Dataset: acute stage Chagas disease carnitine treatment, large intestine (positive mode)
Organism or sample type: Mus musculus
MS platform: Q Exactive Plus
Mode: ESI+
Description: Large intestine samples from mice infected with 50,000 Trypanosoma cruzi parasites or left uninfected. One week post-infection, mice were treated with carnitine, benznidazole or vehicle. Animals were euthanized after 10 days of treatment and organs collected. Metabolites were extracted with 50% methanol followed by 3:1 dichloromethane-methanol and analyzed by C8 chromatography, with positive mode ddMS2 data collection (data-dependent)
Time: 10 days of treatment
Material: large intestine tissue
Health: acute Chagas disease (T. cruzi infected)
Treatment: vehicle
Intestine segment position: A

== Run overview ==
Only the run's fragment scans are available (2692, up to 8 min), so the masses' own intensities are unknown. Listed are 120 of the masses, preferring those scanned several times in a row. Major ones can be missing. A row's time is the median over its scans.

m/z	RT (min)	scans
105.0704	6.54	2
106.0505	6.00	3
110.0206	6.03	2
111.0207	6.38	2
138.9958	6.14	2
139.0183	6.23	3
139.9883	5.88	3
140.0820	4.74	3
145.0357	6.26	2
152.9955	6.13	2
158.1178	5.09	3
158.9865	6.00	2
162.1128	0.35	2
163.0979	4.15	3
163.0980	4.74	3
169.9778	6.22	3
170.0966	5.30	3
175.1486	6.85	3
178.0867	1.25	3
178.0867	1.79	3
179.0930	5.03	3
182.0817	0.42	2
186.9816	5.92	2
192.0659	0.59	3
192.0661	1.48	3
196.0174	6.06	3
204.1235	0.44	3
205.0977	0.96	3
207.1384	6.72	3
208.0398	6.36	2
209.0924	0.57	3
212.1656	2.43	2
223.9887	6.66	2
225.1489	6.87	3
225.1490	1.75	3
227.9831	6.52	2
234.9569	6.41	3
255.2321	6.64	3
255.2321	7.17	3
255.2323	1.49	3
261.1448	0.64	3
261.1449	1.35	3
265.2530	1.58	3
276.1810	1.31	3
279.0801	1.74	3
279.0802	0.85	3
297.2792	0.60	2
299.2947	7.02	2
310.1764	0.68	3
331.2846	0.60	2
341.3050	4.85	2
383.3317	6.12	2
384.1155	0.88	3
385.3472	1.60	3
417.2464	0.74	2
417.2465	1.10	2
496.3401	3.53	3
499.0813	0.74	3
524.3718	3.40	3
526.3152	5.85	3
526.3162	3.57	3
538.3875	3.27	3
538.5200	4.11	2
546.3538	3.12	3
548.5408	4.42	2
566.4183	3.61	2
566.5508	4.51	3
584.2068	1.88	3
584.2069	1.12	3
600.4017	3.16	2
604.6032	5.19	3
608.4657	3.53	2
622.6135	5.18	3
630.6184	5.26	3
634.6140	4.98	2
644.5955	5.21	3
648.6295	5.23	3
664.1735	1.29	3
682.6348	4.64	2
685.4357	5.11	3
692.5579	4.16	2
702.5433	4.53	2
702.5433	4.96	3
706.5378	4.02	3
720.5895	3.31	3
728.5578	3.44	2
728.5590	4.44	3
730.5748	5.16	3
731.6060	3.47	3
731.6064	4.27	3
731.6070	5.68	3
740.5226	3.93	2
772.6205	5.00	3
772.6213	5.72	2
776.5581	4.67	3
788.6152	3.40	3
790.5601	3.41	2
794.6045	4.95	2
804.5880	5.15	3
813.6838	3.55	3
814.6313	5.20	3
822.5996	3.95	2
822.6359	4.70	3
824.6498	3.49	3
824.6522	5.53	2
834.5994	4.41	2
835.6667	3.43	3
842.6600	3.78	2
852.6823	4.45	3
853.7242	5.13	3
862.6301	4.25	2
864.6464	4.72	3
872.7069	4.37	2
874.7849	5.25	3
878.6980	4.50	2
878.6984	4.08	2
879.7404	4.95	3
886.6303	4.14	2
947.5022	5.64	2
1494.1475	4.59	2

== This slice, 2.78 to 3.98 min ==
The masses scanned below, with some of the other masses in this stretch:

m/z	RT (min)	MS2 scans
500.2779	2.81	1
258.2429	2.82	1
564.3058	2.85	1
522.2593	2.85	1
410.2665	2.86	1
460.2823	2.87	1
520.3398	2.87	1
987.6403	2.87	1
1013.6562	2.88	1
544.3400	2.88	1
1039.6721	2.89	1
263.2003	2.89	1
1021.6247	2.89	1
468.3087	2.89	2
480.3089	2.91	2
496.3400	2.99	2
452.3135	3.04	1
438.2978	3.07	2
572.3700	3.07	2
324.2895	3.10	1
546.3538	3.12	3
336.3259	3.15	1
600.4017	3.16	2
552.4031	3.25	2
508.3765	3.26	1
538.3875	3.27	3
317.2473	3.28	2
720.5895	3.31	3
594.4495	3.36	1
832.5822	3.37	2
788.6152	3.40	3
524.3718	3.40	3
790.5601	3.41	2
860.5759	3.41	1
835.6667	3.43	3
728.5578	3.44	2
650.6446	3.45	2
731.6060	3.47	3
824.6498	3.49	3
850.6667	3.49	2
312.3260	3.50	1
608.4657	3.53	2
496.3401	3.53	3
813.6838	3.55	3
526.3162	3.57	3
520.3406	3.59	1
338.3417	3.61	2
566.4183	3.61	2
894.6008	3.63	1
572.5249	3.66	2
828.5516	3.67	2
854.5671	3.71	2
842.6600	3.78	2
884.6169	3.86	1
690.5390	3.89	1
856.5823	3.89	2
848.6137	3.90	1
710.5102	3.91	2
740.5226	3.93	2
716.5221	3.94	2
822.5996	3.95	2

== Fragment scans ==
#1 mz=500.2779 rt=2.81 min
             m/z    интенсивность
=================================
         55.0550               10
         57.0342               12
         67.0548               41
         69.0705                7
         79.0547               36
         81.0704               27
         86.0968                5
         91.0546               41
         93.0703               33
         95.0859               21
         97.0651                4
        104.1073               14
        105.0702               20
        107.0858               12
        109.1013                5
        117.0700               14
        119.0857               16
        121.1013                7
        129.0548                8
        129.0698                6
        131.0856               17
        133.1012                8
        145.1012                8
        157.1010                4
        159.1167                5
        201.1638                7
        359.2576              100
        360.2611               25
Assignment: lysophosphatidylethanolamine; LPE 20:5; C25H42NO7P; [M+H]+.
Fragment ions:
- 55.0550 = C4H7+
- 57.0342 = C3H5O+
- 67.0548 = C5H7+
- 69.0705 = C5H9+
- 79.0547 = C6H7+
- 81.0704 = C6H9+
- 91.0546 = C7H7+
- 93.0703 = C7H9+
- 95.0859 = C7H11+
- 97.0651 = C6H9O+
- 105.0702 = C8H9+
- 107.0858 = C8H11+
- 109.1013 = C8H13+
- 117.0700 = C9H9+
- 119.0857 = C9H11+
- 121.1013 = C9H13+
- 129.0548 = C6H9O3+
- 129.0698 = C10H9+
- 131.0856 = C10H11+
- 133.1012 = C10H13+
- 145.1012 = C11H13+
- 157.1010 = C12H13+
- 159.1167 = C12H15+
- 201.1638 = C15H21+
- 359.2576 = C23H35O3+ (C2H8NO4P lost)

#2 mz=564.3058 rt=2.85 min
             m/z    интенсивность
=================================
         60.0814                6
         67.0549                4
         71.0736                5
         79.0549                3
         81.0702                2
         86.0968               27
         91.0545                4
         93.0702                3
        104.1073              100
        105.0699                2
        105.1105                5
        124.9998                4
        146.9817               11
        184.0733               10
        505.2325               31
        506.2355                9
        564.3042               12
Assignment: A weak lead: LPC 20:5, C28H48NO7P, [M+Na]+.
Fragment ions:
- 60.0814 = C3H10N+
- 86.0968 = C5H12N+
- 104.1073 = C5H14NO+
- 146.9817 = C2H5NaO4P+
- 505.2325 = C25H39NaO7P+ (C3H9N lost)
- 564.3042 = C28H48NNaO7P+ precursor

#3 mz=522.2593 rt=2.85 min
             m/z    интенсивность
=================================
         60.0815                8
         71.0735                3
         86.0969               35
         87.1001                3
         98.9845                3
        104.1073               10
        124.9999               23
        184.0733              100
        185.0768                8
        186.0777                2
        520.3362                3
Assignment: Comes out with scan 1, and together they fit one molecule, C25H42NO7P, as [M+H]+ there and [M+Na]+ here. The ion is then C25H42NNaO7P+.
Fragment ions:
- 60.0815 = C3H10N+
- 86.0969 = C5H12N+
- 104.1073 = C5H14NO+

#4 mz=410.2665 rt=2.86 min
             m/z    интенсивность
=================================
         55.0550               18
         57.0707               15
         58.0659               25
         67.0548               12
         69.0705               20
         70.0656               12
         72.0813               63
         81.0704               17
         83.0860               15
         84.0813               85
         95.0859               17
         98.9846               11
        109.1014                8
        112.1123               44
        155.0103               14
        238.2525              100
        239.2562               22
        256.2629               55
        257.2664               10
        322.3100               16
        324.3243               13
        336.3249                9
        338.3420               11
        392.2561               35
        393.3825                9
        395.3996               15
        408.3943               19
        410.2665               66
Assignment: Probably LPE O-14:1, C19H40NO6P, as [M+H]+.
Fragment ions:
- 55.0550 = C4H7+
- 57.0707 = C4H9+
- 58.0659 = C3H8N+
- 67.0548 = C5H7+
- 69.0705 = C5H9+
- 70.0656 = C4H8N+
- 72.0813 = C4H10N+
- 81.0704 = C6H9+
- 83.0860 = C6H11+
- 84.0813 = C5H10N+
- 95.0859 = C7H11+
- 98.9846 = H4O4P+
- 109.1014 = C8H13+
- 112.1123 = C7H14N+
- 155.0103 = C3H8O5P+
- 238.2525 = C16H32N+ (C3H9O6P lost)
- 256.2629 = C16H34NO+ (C3H7O5P lost)
- 392.2561 = C19H39NO5P+ (H2O lost)
- 410.2665 = C19H41NO6P+ precursor

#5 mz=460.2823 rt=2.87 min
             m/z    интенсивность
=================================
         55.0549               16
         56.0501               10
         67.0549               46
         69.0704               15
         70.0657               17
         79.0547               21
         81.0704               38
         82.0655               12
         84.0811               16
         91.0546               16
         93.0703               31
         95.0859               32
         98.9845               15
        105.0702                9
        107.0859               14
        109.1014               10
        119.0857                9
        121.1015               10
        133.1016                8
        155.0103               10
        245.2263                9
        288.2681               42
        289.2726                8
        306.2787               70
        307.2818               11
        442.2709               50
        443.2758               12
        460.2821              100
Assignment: Probably LPE O-18:4, C23H42NO6P, as [M+H]+.
Fragment ions:
- 55.0549 = C4H7+
- 56.0501 = C3H6N+
- 67.0549 = C5H7+
- 69.0704 = C5H9+
- 70.0657 = C4H8N+
- 79.0547 = C6H7+
- 81.0704 = C6H9+
- 82.0655 = C5H8N+
- 84.0811 = C5H10N+
- 91.0546 = C7H7+
- 93.0703 = C7H9+
- 95.0859 = C7H11+
- 98.9845 = H4O4P+
- 105.0702 = C8H9+
- 107.0859 = C8H11+
- 109.1014 = C8H13+
- 119.0857 = C9H11+
- 121.1015 = C9H13+
- 133.1016 = C10H13+
- 155.0103 = C3H8O5P+
- 245.2263 = C18H29+
- 288.2681 = C20H34N+ (C3H9O6P lost)
- 306.2787 = C20H36NO+ (C3H7O5P lost)
- 442.2709 = C23H41NO5P+ (H2O lost)
- 460.2821 = C23H43NO6P+ precursor

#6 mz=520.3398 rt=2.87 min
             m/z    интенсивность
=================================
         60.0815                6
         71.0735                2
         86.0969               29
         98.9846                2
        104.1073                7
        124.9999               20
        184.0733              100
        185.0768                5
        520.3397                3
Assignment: Fragments are those of a lysophosphatidylcholine. Mass fits LPC 18:2, C26H50NO7P, as [M+H]+.
Fragment ions:
- 60.0815 = C3H10N+
- 86.0969 = C5H12N+
- 104.1073 = C5H14NO+
- 124.9999 = C2H6O4P+
- 184.0733 = C5H15NO4P+
- 520.3397 = C26H51NO7P+ precursor

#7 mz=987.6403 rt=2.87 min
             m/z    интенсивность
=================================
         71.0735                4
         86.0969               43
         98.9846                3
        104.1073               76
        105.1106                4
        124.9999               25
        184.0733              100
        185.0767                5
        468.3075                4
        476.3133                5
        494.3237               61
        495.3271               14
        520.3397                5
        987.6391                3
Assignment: Best ion formula, uncertain: C48H97N2O14P2+. Class: Glycerophospholipids.
Fragment ions:
- 86.0969 = C5H12N+
- 104.1073 = C5H14NO+
- 124.9999 = C2H6O4P+
- 184.0733 = C5H15NO4P+
- 476.3133 = C24H47NO6P+
- 987.6391 = C48H97N2O14P2+ precursor

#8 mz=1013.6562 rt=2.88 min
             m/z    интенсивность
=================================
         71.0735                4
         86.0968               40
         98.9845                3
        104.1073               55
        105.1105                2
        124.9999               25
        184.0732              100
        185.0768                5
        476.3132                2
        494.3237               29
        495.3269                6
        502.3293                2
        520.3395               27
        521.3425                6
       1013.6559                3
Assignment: Probably LPC 16:0, C24H50NO7P, as [2M+Na]+. This ion alone may not settle the call.
Fragment ions:
- 86.0968 = C5H12N+
- 104.1073 = C5H14NO+
- 1013.6559 = C48H100N2NaO14P2+ precursor

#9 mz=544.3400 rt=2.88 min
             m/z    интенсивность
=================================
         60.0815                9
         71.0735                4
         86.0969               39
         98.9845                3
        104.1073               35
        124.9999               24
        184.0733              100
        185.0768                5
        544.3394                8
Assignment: Best ion formula, uncertain: C26H52NNaO7P+. Class: Glycerophospholipids. This ion alone may not settle the call.
Fragment ions:
- 60.0815 = C3H10N+
- 86.0969 = C5H12N+
- 104.1073 = C5H14NO+
- 544.3394 = C26H52NNaO7P+ precursor

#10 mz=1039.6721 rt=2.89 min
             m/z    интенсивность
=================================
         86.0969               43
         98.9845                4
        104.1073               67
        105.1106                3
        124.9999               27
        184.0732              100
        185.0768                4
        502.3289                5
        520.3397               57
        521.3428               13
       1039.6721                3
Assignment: Comes out with scan 6, and together they fit one molecule, C26H50NO7P, as [M+H]+ there and [2M+H]+ here. The ion is then C52H101N2O14P2+.
Fragment ions:
- 86.0969 = C5H12N+
- 104.1073 = C5H14NO+
- 124.9999 = C2H6O4P+
- 184.0732 = C5H15NO4P+
- 502.3289 = C26H49NO6P+
- 1039.6721 = C52H101N2O14P2+ precursor

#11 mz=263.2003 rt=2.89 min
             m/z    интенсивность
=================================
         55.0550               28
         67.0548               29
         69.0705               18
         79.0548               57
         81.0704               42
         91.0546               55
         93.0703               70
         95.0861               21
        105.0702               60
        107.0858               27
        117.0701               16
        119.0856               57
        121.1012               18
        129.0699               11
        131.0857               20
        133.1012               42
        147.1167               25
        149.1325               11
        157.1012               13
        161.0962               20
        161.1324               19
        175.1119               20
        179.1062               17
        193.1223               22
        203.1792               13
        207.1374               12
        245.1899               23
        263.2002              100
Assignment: A weak lead: FA 17:3;O, C17H28O3, [M+H-H2O]+.
Fragment ions:
- 55.0550 = C4H7+
- 67.0548 = C5H7+ (C12H20O2 lost)
- 69.0705 = C5H9+ (C12H18O2 lost)
- 79.0548 = C6H7+ (C11H20O2 lost)
- 81.0704 = C6H9+ (C11H18O2 lost)
- 91.0546 = C7H7+ (C10H20O2 lost)
- 93.0703 = C7H9+ (C10H18O2 lost)
- 95.0861 = C7H11+ (C10H16O2 lost)
- 105.0702 = C8H9+ (C9H18O2 lost)
- 107.0858 = C8H11+ (C9H16O2 lost)
- 117.0701 = C9H9+ (C8H18O2 lost)
- 119.0856 = C9H11+ (C8H16O2 lost)
- 121.1012 = C9H13+ (C8H14O2 lost)
- 129.0699 = C10H9+
- 131.0857 = C10H11+ (C7H16O2 lost)
- 133.1012 = C10H13+ (C7H14O2 lost)
- 147.1167 = C11H15+ (C6H12O2 lost)
- 149.1325 = C11H17+ (C6H10O2 lost)
- 161.0962 = C11H13O+ (C6H14O lost)
- 161.1324 = C12H17+ (C5H10O2 lost)
- 175.1119 = C12H15O+ (C5H12O lost)
- 179.1062 = C11H15O2+ (C6H12 lost)
- 193.1223 = C12H17O2+ (C5H10 lost)
- 203.1792 = C15H23+ (C2H4O2 lost)
- 245.1899 = C17H25O+ (H2O lost)
- 263.2002 = C17H27O2+ precursor

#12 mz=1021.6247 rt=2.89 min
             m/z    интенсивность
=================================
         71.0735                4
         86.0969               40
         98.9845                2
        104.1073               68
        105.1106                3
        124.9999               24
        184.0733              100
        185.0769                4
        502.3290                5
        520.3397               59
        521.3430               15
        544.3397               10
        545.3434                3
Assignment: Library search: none. No formula scored well. Small ions: 104.1073 C5H14NO+, 86.0969 C5H12N+. Often a marker: 104.1073 (choline); isomers are possible.

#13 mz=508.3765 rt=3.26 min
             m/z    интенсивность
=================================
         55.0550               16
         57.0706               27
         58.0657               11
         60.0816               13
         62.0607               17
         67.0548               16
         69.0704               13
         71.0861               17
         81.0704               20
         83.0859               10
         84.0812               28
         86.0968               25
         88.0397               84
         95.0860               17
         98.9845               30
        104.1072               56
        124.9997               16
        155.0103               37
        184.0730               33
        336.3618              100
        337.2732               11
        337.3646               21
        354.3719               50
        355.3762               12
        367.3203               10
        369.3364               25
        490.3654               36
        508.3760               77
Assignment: Likely formula C26H54NO6P ([M+H]+, ion C26H55NO6P+). Class: Glycerophospholipids.
Fragment ions:
- 55.0550 = C4H7+
- 57.0706 = C4H9+
- 58.0657 = C3H8N+
- 60.0816 = C3H10N+
- 62.0607 = C2H8NO+
- 67.0548 = C5H7+
- 69.0704 = C5H9+
- 71.0861 = C5H11+
- 81.0704 = C6H9+
- 83.0859 = C6H11+
- 84.0812 = C5H10N+
- 86.0968 = C5H12N+
- 88.0397 = C3H6NO2+
- 95.0860 = C7H11+
- 98.9845 = H4O4P+
- 104.1072 = C5H14NO+
- 124.9997 = C2H6O4P+
- 155.0103 = C3H8O5P+
- 184.0730 = C5H15NO4P+
- 336.3618 = C23H46N+ (C3H9O6P lost)
- 367.3203 = C23H43O3+
- 369.3364 = C23H45O3+ (C3H10NO3P lost)
- 490.3654 = C26H53NO5P+ (H2O lost)
- 508.3760 = C26H55NO6P+ precursor

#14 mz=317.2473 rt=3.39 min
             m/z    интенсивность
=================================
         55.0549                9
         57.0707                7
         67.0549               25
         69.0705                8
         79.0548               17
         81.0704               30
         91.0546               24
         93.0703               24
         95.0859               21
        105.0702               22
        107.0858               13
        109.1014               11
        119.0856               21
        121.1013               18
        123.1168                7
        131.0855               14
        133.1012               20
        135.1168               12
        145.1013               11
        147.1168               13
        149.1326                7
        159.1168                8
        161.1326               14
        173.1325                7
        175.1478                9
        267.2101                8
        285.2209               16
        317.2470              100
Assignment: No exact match. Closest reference: 6-pentadeca-1,3,6,9-tetraenyloxan-2-one, CCCCCC=CCC=CCC=CC=CC1CCCC(=O)O1 ([M+H]+ 303.2319), shifted by +14.0157 (+CH2). So [M+H]+ of C21H32O2. Likely change: one more CH2 (methylated form or homolog).
Fragment ions:
- 55.0549 = C4H7+
- 57.0707 = C4H9+
- 67.0549 = C5H7+
- 69.0705 = C5H9+
- 79.0548 = C6H7+
- 81.0704 = C6H9+
- 91.0546 = C7H7+
- 93.0703 = C7H9+
- 95.0859 = C7H11+
- 105.0702 = C8H9+
- 107.0858 = C8H11+
- 109.1014 = C8H13+
- 119.0856 = C9H11+ (C12H22O2 lost)
- 121.1013 = C9H13+ (C12H20O2 lost)
- 123.1168 = C9H15+ (C12H18O2 lost)
- 131.0855 = C10H11+ (C11H22O2 lost)
- 133.1012 = C10H13+ (C11H20O2 lost)
- 135.1168 = C10H15+ (C11H18O2 lost)
- 145.1013 = C11H13+ (C10H20O2 lost)
- 147.1168 = C11H15+ (C10H18O2 lost)
- 149.1326 = C11H17+ (C10H16O2 lost)
- 159.1168 = C12H15+ (C9H18O2 lost)
- 161.1326 = C12H17+ (C9H16O2 lost)
- 173.1325 = C13H17+ (C8H16O2 lost)
- 175.1478 = C13H19+ (C8H14O2 lost)
- 267.2101 = C20H27+
- 285.2209 = C20H29O+ (CH4O lost)
- 317.2470 = C21H33O2+ precursor

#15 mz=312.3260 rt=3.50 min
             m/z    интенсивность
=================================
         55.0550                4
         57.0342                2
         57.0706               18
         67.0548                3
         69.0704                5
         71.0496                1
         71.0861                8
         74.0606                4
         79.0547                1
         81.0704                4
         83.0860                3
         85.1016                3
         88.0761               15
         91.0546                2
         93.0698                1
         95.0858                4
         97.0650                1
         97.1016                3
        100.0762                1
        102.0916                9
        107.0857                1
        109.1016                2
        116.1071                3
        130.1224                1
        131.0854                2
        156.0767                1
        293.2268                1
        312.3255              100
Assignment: The ion is C20H42NO+. Class: Fatty Acyls. May be an in-source fragment.
Fragment ions:
- 55.0550 = C4H7+
- 57.0342 = C3H5O+
- 57.0706 = C4H9+
- 67.0548 = C5H7+
- 69.0704 = C5H9+
- 71.0496 = C4H7O+
- 71.0861 = C5H11+
- 74.0606 = C3H8NO+
- 79.0547 = C6H7+
- 81.0704 = C6H9+
- 83.0860 = C6H11+
- 85.1016 = C6H13+
- 88.0761 = C4H10NO+
- 93.0698 = C7H9+
- 95.0858 = C7H11+
- 97.0650 = C6H9O+
- 97.1016 = C7H13+
- 100.0762 = C5H10NO+
- 102.0916 = C5H12NO+
- 107.0857 = C8H11+
- 109.1016 = C8H13+
- 116.1071 = C6H14NO+ (C14H28 lost)
- 130.1224 = C7H16NO+ (C13H26 lost)
- 312.3255 = C20H42NO+ precursor

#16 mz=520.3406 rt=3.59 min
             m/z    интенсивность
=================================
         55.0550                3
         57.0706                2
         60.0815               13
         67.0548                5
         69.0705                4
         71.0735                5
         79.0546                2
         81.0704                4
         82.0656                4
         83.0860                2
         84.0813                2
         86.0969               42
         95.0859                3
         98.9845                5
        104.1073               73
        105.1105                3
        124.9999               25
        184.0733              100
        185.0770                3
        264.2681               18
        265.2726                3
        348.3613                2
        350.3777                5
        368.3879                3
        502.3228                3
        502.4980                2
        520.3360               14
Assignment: Lipid: LPC 18:2 (C26H50NO7P, [M+H]+).
Fragment ions:
- 60.0815 = C3H10N+
- 67.0548 = C5H7+
- 81.0704 = C6H9+
- 82.0656 = C5H8N+
- 86.0969 = C5H12N+
- 98.9845 = H4O4P+
- 104.1073 = C5H14NO+
- 124.9999 = C2H6O4P+
- 184.0733 = C5H15NO4P+
- 264.2681 = C18H34N+
- 350.3777 = C24H48N+ (C2H3O7P lost)
- 520.3360 = C26H51NO7P+ precursor

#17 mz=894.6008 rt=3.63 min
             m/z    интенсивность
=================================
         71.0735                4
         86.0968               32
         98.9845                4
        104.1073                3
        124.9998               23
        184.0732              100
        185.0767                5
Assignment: Formula only (level 4): ion C53H85NO8P+; adduct uncertain.
Fragment ions:
- 86.0968 = C5H12N+
- 124.9998 = C2H6O4P+
- 184.0732 = C5H15NO4P+

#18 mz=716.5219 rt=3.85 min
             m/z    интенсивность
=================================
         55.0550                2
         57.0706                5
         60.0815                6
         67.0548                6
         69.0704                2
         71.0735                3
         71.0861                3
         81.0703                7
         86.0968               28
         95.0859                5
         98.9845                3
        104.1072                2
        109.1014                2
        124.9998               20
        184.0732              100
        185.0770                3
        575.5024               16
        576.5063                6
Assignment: The ion is C39H75NO8P+. Class: Glycerophospholipids.
Fragment ions:
- 57.0706 = C4H9+
- 60.0815 = C3H10N+
- 67.0548 = C5H7+
- 81.0703 = C6H9+
- 86.0968 = C5H12N+
- 95.0859 = C7H11+
- 124.9998 = C2H6O4P+
- 184.0732 = C5H15NO4P+
- 575.5024 = C37H67O4+ (C2H8NO4P lost)

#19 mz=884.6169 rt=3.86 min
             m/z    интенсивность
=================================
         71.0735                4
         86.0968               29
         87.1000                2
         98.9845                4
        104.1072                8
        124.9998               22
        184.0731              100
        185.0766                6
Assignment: Level 3: PC 44:9 | C52H86NO8P | [M+H]+.
Fragment ions:
- 86.0968 = C5H12N+
- 104.1072 = C5H14NO+
- 124.9998 = C2H6O4P+
- 184.0731 = C5H15NO4P+

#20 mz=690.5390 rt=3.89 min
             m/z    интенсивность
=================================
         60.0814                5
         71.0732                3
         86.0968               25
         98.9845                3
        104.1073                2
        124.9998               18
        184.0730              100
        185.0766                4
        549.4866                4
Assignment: Lipid PC O-30:1 (C38H76NO7P, [M+H]+); chains and positions are not fixed.
Fragment ions:
- 60.0814 = C3H10N+
- 86.0968 = C5H12N+
- 124.9998 = C2H6O4P+
- 184.0730 = C5H15NO4P+

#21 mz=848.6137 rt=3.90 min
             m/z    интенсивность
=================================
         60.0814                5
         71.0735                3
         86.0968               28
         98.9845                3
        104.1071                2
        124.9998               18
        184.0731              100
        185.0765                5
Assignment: The ion is C49H87NO8P+. Class: Glycerophospholipids.
Fragment ions:
- 60.0814 = C3H10N+
- 86.0968 = C5H12N+
- 124.9998 = C2H6O4P+
- 184.0731 = C5H15NO4P+

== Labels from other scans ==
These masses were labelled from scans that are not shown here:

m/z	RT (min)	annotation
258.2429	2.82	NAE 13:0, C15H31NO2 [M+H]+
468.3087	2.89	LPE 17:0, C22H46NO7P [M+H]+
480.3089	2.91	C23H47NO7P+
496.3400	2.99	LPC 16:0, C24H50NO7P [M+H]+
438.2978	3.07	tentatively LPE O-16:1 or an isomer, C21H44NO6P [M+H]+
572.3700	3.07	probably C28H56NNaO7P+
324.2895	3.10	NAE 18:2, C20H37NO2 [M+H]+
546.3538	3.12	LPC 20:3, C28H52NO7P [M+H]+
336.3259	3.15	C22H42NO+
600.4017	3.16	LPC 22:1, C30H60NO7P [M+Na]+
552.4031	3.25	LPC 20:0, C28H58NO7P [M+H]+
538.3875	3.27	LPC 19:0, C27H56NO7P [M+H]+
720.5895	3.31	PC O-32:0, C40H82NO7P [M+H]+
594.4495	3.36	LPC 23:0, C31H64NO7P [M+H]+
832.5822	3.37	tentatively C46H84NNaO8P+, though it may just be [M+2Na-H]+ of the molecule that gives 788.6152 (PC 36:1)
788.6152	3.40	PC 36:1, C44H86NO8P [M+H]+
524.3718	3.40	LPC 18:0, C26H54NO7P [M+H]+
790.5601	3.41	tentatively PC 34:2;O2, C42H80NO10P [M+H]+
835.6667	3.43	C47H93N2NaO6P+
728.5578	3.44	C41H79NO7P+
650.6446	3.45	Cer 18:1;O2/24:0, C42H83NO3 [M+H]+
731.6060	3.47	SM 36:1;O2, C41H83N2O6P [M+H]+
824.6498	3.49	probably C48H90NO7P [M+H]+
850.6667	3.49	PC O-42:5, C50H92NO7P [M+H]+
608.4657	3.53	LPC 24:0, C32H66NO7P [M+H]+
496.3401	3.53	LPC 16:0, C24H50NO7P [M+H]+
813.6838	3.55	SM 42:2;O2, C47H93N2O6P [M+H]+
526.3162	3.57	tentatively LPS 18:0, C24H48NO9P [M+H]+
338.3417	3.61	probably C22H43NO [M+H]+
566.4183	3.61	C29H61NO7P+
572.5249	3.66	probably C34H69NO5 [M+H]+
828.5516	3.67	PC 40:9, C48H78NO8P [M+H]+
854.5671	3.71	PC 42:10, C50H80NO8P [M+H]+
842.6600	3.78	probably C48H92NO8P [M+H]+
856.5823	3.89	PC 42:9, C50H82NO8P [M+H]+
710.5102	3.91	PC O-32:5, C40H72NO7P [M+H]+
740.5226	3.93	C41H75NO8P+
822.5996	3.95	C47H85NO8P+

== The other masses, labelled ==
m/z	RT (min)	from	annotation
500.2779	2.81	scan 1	LPE 20:5, C25H42NO7P [M+H]+
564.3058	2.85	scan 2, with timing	tentatively LPC 20:5, C28H48NO7P [M+Na]+, though it may just be [M+2Na-H]+ of the molecule that gives 520.3398 (LPC 18:2)
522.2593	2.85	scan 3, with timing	probably [M+Na]+ of the molecule that gives 500.2779 (LPE 20:5)
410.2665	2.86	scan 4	likely LPE O-14:1, C19H40NO6P [M+H]+
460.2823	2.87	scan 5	likely LPE O-18:4, C23H42NO6P [M+H]+
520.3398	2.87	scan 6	LPC 18:2, C26H50NO7P [M+H]+
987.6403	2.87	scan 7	tentatively C48H97N2O14P2+
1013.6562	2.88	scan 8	likely LPC 16:0, C24H50NO7P [2M+Na]+
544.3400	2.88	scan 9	tentatively C26H52NNaO7P+
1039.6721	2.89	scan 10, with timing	probably [2M+H]+ of the molecule that gives 520.3398 (LPC 18:2)
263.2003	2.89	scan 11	tentatively FA 17:3;O, C17H28O3 [M+H-H2O]+
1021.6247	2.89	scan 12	unknown
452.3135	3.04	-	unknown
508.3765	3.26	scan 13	probably C26H54NO6P [M+H]+
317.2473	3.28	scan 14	probably C21H32O2 [M+H]+
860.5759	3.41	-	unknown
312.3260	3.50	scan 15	C20H42NO+
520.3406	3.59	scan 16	LPC 18:2, C26H50NO7P [M+H]+
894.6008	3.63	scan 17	C53H85NO8P+
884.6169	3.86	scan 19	PC 44:9, C52H86NO8P [M+H]+
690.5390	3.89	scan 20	PC O-30:1, C38H76NO7P [M+H]+
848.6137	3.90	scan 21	C49H87NO8P+
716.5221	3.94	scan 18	C39H75NO8P+

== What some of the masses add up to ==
- At 2.81 min, 2 masses probably come from one molecule, LPE 20:5 (C25H42NO7P): 500.2779 [M+H]+ and 522.2593 [M+Na]+.
- At 2.87 min, 2 masses probably come from one molecule, LPC 18:2 (C26H50NO7P): 520.3398 [M+H]+ and 1039.6721 [2M+H]+.